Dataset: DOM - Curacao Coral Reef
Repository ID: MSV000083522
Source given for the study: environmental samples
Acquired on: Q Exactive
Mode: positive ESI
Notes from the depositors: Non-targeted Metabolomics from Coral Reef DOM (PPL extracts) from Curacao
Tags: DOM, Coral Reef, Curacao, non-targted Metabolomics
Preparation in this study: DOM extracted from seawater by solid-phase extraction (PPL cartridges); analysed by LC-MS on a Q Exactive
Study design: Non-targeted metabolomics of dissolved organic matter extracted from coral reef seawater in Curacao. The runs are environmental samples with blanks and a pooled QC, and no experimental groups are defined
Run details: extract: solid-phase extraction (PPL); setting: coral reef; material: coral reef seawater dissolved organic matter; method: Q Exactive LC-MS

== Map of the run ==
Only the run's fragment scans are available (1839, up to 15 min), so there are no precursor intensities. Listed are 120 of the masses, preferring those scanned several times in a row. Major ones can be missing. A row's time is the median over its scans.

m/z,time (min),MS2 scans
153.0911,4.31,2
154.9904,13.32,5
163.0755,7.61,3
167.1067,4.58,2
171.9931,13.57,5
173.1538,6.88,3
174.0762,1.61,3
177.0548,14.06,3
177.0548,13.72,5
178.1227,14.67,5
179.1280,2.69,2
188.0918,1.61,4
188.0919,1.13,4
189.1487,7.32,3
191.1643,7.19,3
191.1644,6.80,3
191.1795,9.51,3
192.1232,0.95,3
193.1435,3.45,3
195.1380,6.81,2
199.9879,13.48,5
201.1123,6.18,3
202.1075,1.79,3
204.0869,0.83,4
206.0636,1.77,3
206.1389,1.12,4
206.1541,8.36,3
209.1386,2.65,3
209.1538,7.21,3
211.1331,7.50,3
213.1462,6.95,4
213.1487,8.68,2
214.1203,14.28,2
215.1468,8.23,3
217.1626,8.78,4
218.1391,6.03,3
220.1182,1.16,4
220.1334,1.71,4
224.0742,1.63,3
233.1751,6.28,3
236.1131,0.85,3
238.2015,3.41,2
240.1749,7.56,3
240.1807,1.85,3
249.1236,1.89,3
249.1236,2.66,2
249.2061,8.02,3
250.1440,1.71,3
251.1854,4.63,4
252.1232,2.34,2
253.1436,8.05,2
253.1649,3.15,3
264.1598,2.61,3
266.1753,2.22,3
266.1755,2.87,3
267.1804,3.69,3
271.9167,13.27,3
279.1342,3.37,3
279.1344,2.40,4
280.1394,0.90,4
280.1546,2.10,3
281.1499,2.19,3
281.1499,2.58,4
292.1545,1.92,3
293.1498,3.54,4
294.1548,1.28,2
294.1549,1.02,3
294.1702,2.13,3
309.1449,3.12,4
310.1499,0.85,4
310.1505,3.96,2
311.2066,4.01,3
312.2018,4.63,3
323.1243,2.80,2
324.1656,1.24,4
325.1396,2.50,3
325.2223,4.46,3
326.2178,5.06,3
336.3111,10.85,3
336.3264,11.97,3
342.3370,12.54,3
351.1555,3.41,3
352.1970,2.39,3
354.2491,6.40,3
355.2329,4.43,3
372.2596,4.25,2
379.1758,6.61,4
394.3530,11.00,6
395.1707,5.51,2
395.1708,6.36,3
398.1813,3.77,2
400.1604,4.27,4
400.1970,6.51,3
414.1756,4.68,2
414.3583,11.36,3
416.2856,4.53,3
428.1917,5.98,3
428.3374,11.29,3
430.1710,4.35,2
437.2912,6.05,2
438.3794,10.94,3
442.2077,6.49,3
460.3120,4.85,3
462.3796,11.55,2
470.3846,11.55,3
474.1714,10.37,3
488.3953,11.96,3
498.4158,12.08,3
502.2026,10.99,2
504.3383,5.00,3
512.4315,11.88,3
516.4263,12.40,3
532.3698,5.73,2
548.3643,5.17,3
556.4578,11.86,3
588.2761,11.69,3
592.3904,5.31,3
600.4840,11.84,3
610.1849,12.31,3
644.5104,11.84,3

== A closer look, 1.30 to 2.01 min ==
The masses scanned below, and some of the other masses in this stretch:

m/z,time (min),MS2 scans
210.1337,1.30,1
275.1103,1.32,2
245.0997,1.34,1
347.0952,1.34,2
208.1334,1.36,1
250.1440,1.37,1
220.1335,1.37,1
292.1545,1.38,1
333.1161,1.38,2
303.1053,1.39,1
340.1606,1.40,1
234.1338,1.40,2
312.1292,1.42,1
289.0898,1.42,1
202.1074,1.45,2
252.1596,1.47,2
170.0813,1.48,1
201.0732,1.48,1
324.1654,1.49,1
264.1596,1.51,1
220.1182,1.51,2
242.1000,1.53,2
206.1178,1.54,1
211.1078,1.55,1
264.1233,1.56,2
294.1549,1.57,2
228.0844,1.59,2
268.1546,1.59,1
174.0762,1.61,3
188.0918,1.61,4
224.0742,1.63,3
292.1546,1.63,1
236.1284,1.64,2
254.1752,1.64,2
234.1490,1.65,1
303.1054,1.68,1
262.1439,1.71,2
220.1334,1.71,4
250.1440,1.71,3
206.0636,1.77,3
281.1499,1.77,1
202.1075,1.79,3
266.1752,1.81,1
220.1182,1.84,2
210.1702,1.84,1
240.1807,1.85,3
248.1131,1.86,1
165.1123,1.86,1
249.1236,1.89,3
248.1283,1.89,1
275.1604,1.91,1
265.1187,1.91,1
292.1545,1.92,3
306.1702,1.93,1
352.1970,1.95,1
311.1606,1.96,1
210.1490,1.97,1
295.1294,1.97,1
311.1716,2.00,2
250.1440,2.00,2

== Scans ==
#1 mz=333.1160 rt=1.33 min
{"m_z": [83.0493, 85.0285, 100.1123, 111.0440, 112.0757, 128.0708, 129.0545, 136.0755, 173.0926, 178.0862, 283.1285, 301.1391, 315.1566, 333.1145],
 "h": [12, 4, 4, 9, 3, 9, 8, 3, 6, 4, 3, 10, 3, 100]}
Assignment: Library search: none. Formula: undetermined. Low-mass fragments fit 173.0926 C7H13N2O3+, 136.0755 C8H10NO+, 129.0545 C6H9O3+, 128.0708 C6H10NO2+, 112.0757 C6H10NO+, 111.0440 C6H7O2+, 100.1123 C6H14N+, 85.0285 C4H5O2+, 83.0493 C5H7O+. Possible markers: 136.0755 (tyrosine immonium).

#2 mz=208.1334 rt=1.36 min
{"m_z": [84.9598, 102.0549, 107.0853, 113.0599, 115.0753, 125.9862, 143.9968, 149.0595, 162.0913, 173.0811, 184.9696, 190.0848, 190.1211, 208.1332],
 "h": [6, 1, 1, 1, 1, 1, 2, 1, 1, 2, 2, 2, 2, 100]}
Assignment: Tentative composition C12H18NO2+. A better scan would help confirm this.

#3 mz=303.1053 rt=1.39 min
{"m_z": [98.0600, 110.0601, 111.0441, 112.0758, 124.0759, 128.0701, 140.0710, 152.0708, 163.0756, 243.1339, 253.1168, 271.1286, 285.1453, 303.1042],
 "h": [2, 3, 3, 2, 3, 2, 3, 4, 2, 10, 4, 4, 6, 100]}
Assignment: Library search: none. Formula: undetermined. Low-mass fragments fit 152.0708 C8H10NO2+, 140.0710 C7H10NO2+, 124.0759 C7H10NO+, 112.0758 C6H10NO+, 111.0441 C6H7O2+, 110.0601 C6H8NO+, 98.0600 C5H8NO+.

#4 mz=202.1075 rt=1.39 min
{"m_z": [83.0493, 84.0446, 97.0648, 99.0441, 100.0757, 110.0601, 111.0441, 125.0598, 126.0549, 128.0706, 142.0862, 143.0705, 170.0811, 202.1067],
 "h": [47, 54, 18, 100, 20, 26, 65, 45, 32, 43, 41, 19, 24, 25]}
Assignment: Ion formula C9H16NO4+; adduct and structure open. May be an in-source fragment.
Peaks:
202.1067 = C9H16NO4+ (precursor)
170.0811 = C8H12NO3+
143.0705 = C7H11O3+
142.0862 = C7H12NO2+
128.0706 = C6H10NO2+
126.0549 = C6H8NO2+
125.0598 = C7H9O2+
111.0441 = C6H7O2+
110.0601 = C6H8NO+
100.0757 = C5H10NO+
99.0441 = C5H7O2+
97.0648 = C6H9O+
84.0446 = C4H6NO+
83.0493 = C5H7O+

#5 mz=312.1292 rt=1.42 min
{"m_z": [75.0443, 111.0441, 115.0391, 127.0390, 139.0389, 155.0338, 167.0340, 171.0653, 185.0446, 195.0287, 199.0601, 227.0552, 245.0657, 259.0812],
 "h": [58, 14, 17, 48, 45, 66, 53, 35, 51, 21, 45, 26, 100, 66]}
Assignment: Likely formula C11H18O9 ([M+NH4]+, ion C11H22NO9+).
Peaks:
259.0812 = C11H15O7+
245.0657 = C10H13O7+
227.0552 = C10H11O6+
199.0601 = C9H11O5+
195.0287 = C9H7O5+
185.0446 = C8H9O5+
171.0653 = C8H11O4+
167.0340 = C8H7O4+
155.0338 = C7H7O4+
139.0389 = C7H7O3+
127.0390 = C6H7O3+
115.0391 = C5H7O3+
111.0441 = C6H7O2+
75.0443 = C3H7O2+

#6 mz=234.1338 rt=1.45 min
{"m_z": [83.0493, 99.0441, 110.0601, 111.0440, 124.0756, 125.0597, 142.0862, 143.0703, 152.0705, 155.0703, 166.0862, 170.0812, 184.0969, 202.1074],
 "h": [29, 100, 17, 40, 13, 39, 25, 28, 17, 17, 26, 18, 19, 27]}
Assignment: Tentatively N-(4-hydroxy-2,5-dimethoxy-6-methyloxan-3-yl)acetamide, COC1OC(C)C(OC)C(O)C1NC(C)=O or a related isomer (C10H19NO5, [M+H]+). Class: Organooxygen compounds.
Peaks:
202.1074 = C9H16NO4+
184.0969 = C9H14NO3+
170.0812 = C8H12NO3+
166.0862 = C9H12NO2+
155.0703 = C8H11O3+
152.0705 = C8H10NO2+
143.0703 = C7H11O3+
142.0862 = C7H12NO2+
125.0597 = C7H9O2+
124.0756 = C7H10NO+
111.0440 = C6H7O2+
110.0601 = C6H8NO+
99.0441 = C5H7O2+
83.0493 = C5H7O+

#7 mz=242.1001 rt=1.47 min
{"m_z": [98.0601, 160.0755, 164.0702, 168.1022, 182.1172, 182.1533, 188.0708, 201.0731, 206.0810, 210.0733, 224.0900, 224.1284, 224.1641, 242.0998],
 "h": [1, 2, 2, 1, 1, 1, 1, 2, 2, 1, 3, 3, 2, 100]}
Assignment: Tentative composition C9H17NNaO5+.

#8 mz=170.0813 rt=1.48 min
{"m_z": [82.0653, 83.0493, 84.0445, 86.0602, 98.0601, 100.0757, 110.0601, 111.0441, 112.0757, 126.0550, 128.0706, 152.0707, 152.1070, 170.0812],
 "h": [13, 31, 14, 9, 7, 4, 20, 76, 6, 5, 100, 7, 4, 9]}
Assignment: Ion formula C8H12NO3+; adduct and structure open. May be an in-source fragment.
Peaks:
170.0812 = C8H12NO3+ (precursor)
152.0707 = C8H10NO2+
128.0706 = C6H10NO2+
126.0550 = C6H8NO2+
112.0757 = C6H10NO+
111.0441 = C6H7O2+
110.0601 = C6H8NO+
100.0757 = C5H10NO+
98.0601 = C5H8NO+
86.0602 = C4H8NO+
84.0445 = C4H6NO+
83.0493 = C5H7O+
82.0653 = C5H8N+

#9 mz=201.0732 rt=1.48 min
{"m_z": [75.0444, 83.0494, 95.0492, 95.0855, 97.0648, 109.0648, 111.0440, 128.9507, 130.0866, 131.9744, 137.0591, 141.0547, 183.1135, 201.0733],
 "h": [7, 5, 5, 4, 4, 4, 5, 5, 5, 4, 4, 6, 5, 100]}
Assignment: Tentative composition C7H14NaO5+. This spectrum alone may not be enough to confirm it.

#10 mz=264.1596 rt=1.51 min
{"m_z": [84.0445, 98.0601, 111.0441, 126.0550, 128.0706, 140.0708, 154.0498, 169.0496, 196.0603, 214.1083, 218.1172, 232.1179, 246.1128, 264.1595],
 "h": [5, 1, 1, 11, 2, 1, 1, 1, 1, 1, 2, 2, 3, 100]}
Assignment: Ion formula C15H22NO3+; adduct and structure open.
Peaks:
264.1595 = C15H22NO3+ (precursor)
218.1172 = C13H16NO2+
154.0498 = C7H8NO3+
140.0708 = C7H10NO2+
128.0706 = C6H10NO2+
126.0550 = C6H8NO2+
111.0441 = C6H7O2+
98.0601 = C5H8NO+
84.0445 = C4H6NO+

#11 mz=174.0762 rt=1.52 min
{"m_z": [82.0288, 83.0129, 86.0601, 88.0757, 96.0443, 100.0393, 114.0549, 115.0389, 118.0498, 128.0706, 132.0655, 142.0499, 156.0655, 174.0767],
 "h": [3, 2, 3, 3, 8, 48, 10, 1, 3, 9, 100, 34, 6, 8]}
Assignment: Likely formula C7H11NO4 ([M+H]+, ion C7H12NO4+).
Peaks:
174.0767 = C7H12NO4+ (precursor)
156.0655 = C7H10NO3+
142.0499 = C6H8NO3+
132.0655 = C5H10NO3+
128.0706 = C6H10NO2+
114.0549 = C5H8NO2+
100.0393 = C4H6NO2+
96.0443 = C5H6NO+

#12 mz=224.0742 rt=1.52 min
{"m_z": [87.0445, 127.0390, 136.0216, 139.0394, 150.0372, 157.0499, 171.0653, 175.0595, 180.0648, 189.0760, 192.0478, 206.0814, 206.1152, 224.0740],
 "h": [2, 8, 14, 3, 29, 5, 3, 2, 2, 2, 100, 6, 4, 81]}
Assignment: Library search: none. Candidate ion formulas, none certain: C11H14NO2S+ 0.90. If right, neutral C11H13NO2S, [M+H]+. Assuming C11H14NO2S+: fragment formulas: 192.0478 C10H10NOS+, 150.0372 C8H8NS+, 136.0216 C7H6NS+. Precursor loses CH4O to 192.0478.

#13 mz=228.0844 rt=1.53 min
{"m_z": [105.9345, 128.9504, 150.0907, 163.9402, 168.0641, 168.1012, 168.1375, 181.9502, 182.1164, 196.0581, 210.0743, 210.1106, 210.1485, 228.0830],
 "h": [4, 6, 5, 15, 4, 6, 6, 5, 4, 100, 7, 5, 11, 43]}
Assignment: Likely formula C8H15NO5 ([M+Na]+, ion C8H15NNaO5+).
Peaks:
228.0830 = C8H15NNaO5+ (precursor)
210.0743 = C8H13NNaO4+
196.0581 = C7H11NNaO4+
168.0641 = C6H11NNaO3+

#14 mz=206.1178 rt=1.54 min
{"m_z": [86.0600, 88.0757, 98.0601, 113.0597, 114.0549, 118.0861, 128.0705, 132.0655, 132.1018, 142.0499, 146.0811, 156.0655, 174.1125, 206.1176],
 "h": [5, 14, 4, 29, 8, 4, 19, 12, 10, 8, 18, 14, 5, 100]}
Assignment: Tentative composition C12H16NO2+.
Peaks:
206.1176 = C12H16NO2+ (precursor)
128.0705 = C6H10NO2+
118.0861 = C5H12NO2+
114.0549 = C5H8NO2+
113.0597 = C6H9O2+
98.0601 = C5H8NO+
88.0757 = C4H10NO+
86.0600 = C4H8NO+

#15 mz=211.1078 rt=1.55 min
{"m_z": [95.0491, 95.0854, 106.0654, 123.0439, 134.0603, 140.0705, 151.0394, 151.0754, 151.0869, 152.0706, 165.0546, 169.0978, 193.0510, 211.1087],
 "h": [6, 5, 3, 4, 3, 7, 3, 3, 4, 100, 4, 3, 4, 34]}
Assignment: Likely formula C10H14N2O3 ([M+H]+, ion C10H15N2O3+).
Peaks:
211.1087 = C10H15N2O3+ (precursor)
165.0546 = C9H9O3+
152.0706 = C8H10NO2+
151.0869 = C8H11N2O+
140.0705 = C7H10NO2+
95.0854 = C7H11+
95.0491 = C6H7O+

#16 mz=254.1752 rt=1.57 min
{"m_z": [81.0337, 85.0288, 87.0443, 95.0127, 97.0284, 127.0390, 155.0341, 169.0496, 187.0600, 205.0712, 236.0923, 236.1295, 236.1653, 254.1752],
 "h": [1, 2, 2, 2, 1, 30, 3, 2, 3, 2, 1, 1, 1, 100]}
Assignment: Tentative composition C14H24NO3+.
Peaks:
254.1752 = C14H24NO3+ (precursor)
127.0390 = C6H7O3+
95.0127 = C5H3O2+
87.0443 = C4H7O2+
85.0288 = C4H5O2+

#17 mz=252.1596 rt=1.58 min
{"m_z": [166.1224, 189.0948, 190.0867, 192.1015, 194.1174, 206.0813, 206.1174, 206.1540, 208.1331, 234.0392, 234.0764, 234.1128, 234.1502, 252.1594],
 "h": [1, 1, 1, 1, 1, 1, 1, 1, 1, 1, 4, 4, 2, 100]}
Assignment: Tentative composition C14H22NO3+.

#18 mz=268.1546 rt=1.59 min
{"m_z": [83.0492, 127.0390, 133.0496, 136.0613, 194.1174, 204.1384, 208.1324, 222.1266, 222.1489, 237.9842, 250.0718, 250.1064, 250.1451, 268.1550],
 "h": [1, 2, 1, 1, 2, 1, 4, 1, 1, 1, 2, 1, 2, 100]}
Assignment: Ion formula C14H22NO4+; adduct and structure open.
Peaks:
268.1550 = C14H22NO4+ (precursor)
222.1489 = C13H20NO2+
208.1324 = C12H18NO2+
204.1384 = C13H18NO+
194.1174 = C11H16NO2+
136.0613 = C4H10NO4+
133.0496 = C5H9O4+
127.0390 = C6H7O3+
83.0492 = C5H7O+

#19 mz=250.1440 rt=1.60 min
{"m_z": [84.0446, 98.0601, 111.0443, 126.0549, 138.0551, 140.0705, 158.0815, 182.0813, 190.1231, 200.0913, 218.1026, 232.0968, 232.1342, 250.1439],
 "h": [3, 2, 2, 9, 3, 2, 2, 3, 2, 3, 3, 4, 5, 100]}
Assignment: Ion formula C14H20NO3+; adduct and structure open.
Peaks:
250.1439 = C14H20NO3+ (precursor)
232.1342 = C14H18NO2+
190.1231 = C12H16NO+
182.0813 = C9H12NO3+
158.0815 = C7H12NO3+
140.0705 = C7H10NO2+
138.0551 = C7H8NO2+
126.0549 = C6H8NO2+
111.0443 = C6H7O2+
98.0601 = C5H8NO+
84.0446 = C4H6NO+

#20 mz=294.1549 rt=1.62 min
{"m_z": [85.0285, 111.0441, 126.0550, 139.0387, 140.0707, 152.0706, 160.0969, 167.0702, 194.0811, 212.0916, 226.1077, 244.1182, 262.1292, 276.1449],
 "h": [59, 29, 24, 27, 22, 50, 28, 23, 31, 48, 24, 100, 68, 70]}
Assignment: Likely formula C12H23NO7 ([M+H]+, ion C12H24NO7+).
Peaks:
276.1449 = C12H22NO6+
262.1292 = C11H20NO6+
244.1182 = C11H18NO5+
226.1077 = C11H16NO4+
212.0916 = C10H14NO4+
194.0811 = C10H12NO3+
167.0702 = C9H11O3+
160.0969 = C7H14NO3+
152.0706 = C8H10NO2+
140.0707 = C7H10NO2+
139.0387 = C7H7O3+
126.0550 = C6H8NO2+
111.0441 = C6H7O2+
85.0285 = C4H5O2+

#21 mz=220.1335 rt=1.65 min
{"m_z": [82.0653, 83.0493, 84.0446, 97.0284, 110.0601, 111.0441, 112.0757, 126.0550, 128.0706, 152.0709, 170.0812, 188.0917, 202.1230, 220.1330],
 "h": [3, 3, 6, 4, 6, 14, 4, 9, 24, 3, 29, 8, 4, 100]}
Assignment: Likely formula C13H17NO2 ([M+H]+, ion C13H18NO2+).
Peaks:
220.1330 = C13H18NO2+ (precursor)
202.1230 = C13H16NO+
152.0709 = C8H10NO2+
128.0706 = C6H10NO2+
126.0550 = C6H8NO2+
112.0757 = C6H10NO+
111.0441 = C6H7O2+
110.0601 = C6H8NO+
97.0284 = C5H5O2+
84.0446 = C4H6NO+
83.0493 = C5H7O+
82.0653 = C5H8N+

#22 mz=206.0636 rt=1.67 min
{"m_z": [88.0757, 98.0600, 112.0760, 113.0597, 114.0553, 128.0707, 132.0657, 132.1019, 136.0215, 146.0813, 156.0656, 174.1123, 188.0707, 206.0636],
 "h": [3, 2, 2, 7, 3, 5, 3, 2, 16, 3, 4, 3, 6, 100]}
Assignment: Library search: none. Formula: undetermined.

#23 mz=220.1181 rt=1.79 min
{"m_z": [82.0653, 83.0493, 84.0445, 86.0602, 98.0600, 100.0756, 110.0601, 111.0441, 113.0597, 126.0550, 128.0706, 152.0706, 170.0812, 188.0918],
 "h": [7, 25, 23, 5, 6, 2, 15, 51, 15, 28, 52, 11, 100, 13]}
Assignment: Ion formula C9H18NO5+; adduct and structure open. Class: Organooxygen compounds.
Peaks:
188.0918 = C8H14NO4+
170.0812 = C8H12NO3+
152.0706 = C8H10NO2+
128.0706 = C6H10NO2+
126.0550 = C6H8NO2+
113.0597 = C6H9O2+
111.0441 = C6H7O2+
110.0601 = C6H8NO+
98.0600 = C5H8NO+
86.0602 = C4H8NO+
84.0445 = C4H6NO+
83.0493 = C5H7O+
82.0653 = C5H8N+

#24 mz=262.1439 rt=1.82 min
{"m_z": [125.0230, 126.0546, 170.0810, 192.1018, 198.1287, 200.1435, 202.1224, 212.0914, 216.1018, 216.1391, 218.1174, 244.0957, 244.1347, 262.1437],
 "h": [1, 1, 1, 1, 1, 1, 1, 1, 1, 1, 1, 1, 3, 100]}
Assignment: Tentative composition C15H20NO3+.
Peaks:
262.1437 = C15H20NO3+ (precursor)
218.1174 = C13H16NO2+
216.1391 = C14H18NO+
216.1018 = C13H14NO2+
202.1224 = C13H16NO+
200.1435 = C14H18N+
198.1287 = C14H16N+
192.1018 = C11H14NO2+
170.0810 = C8H12NO3+
126.0546 = C6H8NO2+
125.0230 = C6H5O3+

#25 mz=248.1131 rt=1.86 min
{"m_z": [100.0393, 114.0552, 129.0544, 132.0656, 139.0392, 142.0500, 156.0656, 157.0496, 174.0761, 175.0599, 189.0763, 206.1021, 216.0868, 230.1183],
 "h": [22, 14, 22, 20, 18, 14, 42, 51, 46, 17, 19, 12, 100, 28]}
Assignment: Likely formula C10H17NO6 ([M+H]+, ion C10H18NO6+). Class: Carboxylic acids and derivatives.
Peaks:
216.0868 = C9H14NO5+
206.1021 = C8H16NO5+
189.0763 = C8H13O5+
175.0599 = C7H11O5+
174.0761 = C7H12NO4+
157.0496 = C7H9O4+
156.0656 = C7H10NO3+
142.0500 = C6H8NO3+
139.0392 = C7H7O3+
132.0656 = C5H10NO3+
129.0544 = C6H9O3+
114.0552 = C5H8NO2+
100.0393 = C4H6NO2+

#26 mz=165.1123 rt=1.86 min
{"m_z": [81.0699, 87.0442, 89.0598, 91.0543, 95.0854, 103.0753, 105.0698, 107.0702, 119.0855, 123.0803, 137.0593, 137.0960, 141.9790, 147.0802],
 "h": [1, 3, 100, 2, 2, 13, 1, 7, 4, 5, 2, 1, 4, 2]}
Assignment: Likely formula C7H16O4 ([M+H]+, ion C7H17O4+). Class: Organooxygen compounds.
Peaks:
107.0702 = C4H11O3+
103.0753 = C5H11O2+
89.0598 = C4H9O2+

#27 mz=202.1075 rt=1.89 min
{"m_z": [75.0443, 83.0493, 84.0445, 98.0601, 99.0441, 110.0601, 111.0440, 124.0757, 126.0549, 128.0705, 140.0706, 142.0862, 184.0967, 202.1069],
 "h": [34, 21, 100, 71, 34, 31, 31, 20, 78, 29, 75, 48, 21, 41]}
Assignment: Ion formula C9H16NO4+; adduct and structure open.
Peaks:
202.1069 = C9H16NO4+ (precursor)
184.0967 = C9H14NO3+
142.0862 = C7H12NO2+
140.0706 = C7H10NO2+
128.0705 = C6H10NO2+
126.0549 = C6H8NO2+
124.0757 = C7H10NO+
111.0440 = C6H7O2+
110.0601 = C6H8NO+
99.0441 = C5H7O2+
98.0601 = C5H8NO+
84.0445 = C4H6NO+
83.0493 = C5H7O+
75.0443 = C3H7O2+

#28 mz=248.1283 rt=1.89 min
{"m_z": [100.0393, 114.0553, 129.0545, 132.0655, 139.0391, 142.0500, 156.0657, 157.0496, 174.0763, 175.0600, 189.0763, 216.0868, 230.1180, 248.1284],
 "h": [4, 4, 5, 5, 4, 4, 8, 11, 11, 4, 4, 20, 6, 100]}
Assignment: Tentative composition C14H18NO3+.

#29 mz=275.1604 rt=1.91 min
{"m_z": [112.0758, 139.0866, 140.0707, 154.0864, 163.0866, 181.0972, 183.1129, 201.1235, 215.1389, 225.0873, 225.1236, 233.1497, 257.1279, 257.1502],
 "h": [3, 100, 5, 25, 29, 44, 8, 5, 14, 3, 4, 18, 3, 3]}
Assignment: Ion formula C12H23N2O5+; adduct and structure open.
Peaks:
233.1497 = C10H21N2O4+
215.1389 = C10H19N2O3+
201.1235 = C9H17N2O3+
183.1129 = C9H15N2O2+
181.0972 = C9H13N2O2+
163.0866 = C9H11N2O+
154.0864 = C8H12NO2+
140.0707 = C7H10NO2+
139.0866 = C7H11N2O+

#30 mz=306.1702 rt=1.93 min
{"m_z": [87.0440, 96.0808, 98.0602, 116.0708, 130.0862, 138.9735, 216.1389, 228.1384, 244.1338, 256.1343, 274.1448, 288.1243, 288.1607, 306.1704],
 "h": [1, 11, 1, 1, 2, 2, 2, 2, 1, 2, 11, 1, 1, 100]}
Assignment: Likely formula C17H23NO4 ([M+H]+, ion C17H24NO4+).
Ranked candidates for C17H23NO4 [M+H]+:
COC1CC=C2CCN3CCCC4(O)COC(=O)C=C4C23C1 (0.13)
not listed (0.87)
Peaks:
306.1704 = C17H24NO4+ (precursor)
274.1448 = C16H20NO3+
244.1338 = C15H18NO2+
228.1384 = C15H18NO+
216.1389 = C14H18NO+
130.0862 = C6H12NO2+
116.0708 = C5H10NO2+
98.0602 = C5H8NO+
96.0808 = C6H10N+
87.0440 = C4H7O2+

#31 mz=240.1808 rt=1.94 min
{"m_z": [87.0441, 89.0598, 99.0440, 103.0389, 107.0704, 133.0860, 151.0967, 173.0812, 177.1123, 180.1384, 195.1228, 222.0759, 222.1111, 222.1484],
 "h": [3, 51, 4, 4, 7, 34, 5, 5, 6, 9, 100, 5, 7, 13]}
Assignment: Likely formula C10H22O5 ([M+NH4]+, ion C10H26NO5+). Class: Organooxygen compounds.
Ranked candidates for C10H22O5 [M+NH4]+:
3,6,9,12-Tetraoxatetradecan-1-ol, CCOCCOCCOCCOCCO (0.43)
not listed (0.57)
Peaks:
195.1228 = C8H19O5+
177.1123 = C8H17O4+
151.0967 = C6H15O4+
107.0704 = C4H11O3+
99.0440 = C5H7O2+
89.0598 = C4H9O2+

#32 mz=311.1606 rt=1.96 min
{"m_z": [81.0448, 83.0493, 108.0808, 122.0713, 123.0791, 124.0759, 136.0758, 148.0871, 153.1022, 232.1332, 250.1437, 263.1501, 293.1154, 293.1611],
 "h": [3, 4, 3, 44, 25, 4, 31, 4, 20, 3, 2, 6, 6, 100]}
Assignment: Likely metal adduct ion.

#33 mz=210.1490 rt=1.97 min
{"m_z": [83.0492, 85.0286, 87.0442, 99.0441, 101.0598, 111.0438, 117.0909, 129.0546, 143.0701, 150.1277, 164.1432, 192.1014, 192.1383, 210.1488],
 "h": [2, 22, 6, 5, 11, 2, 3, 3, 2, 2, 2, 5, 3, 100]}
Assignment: Ion formula C12H20NO2+; adduct and structure open.
Peaks:
210.1488 = C12H20NO2+ (precursor)
192.1383 = C12H18NO+
164.1432 = C11H18N+
150.1277 = C10H16N+
117.0909 = C6H13O2+
111.0438 = C6H7O2+
101.0598 = C5H9O2+
99.0441 = C5H7O2+
87.0442 = C4H7O2+
85.0286 = C4H5O2+
83.0492 = C5H7O+

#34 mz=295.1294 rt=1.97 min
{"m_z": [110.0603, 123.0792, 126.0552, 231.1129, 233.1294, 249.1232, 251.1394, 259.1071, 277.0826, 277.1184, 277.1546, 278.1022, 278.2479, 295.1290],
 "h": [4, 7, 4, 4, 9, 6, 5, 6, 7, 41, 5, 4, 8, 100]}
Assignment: Likely formula C14H18N2O5 ([M+H]+, ion C14H19N2O5+).
Peaks:
295.1290 = C14H19N2O5+ (precursor)
278.1022 = C14H16NO5+
277.1184 = C14H17N2O4+
259.1071 = C14H15N2O3+
251.1394 = C13H19N2O3+
249.1232 = C13H17N2O3+
233.1294 = C13H17N2O2+
231.1129 = C13H15N2O2+
126.0552 = C6H8NO2+
110.0603 = C6H8NO+

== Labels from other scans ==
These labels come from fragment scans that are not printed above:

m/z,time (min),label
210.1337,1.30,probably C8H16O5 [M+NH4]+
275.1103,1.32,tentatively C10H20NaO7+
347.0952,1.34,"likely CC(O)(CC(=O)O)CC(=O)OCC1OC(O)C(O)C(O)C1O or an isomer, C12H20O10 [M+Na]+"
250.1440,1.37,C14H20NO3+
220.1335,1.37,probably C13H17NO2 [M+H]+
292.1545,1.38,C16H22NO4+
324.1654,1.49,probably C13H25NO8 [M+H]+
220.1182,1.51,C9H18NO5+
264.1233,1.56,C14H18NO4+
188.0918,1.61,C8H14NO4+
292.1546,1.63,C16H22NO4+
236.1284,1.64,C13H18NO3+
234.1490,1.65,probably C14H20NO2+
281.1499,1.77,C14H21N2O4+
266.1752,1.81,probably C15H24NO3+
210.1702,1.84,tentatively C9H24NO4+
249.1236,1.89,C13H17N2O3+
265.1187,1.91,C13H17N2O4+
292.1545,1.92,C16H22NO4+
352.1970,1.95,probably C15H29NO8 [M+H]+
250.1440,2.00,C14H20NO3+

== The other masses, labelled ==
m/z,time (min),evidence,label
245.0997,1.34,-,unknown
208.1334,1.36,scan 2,tentatively C12H18NO2+
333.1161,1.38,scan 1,unknown
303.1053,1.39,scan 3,unknown
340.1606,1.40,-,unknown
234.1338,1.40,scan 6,"tentatively N-(4-hydroxy-2,5-dimethoxy-6-methyloxan-3-yl)acetamide or an isomer, C10H19NO5 [M+H]+"
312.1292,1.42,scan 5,probably C11H18O9 [M+NH4]+
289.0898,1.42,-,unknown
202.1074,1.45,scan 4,C9H16NO4+
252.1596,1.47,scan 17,tentatively C14H22NO3+
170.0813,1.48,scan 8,C8H12NO3+
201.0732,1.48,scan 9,tentatively C7H14NaO5+
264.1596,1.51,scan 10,C15H22NO3+
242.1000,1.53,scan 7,tentatively C9H17NNaO5+
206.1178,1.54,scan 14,tentatively C12H16NO2+
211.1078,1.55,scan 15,probably C10H14N2O3 [M+H]+
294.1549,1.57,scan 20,probably C12H23NO7 [M+H]+
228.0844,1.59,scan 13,probably C8H15NO5 [M+Na]+
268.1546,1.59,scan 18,C14H22NO4+
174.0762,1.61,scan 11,probably C7H11NO4 [M+H]+
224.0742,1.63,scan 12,unknown
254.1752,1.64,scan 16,tentatively C14H24NO3+
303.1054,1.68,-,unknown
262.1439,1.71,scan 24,tentatively C15H20NO3+
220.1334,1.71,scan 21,probably C13H17NO2 [M+H]+
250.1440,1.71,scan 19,C14H20NO3+
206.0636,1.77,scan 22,unknown
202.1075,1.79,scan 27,C9H16NO4+
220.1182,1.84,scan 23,C9H18NO5+
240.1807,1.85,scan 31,probably C10H22O5 [M+NH4]+
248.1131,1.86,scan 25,probably C10H17NO6 [M+H]+
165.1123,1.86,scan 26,probably C7H16O4 [M+H]+
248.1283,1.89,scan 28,tentatively C14H18NO3+
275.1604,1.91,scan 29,C12H23N2O5+
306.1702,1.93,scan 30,probably C17H23NO4 [M+H]+
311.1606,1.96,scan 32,probably a metal adduct ion
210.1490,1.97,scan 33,C12H20NO2+
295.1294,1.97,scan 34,probably C14H18N2O5 [M+H]+
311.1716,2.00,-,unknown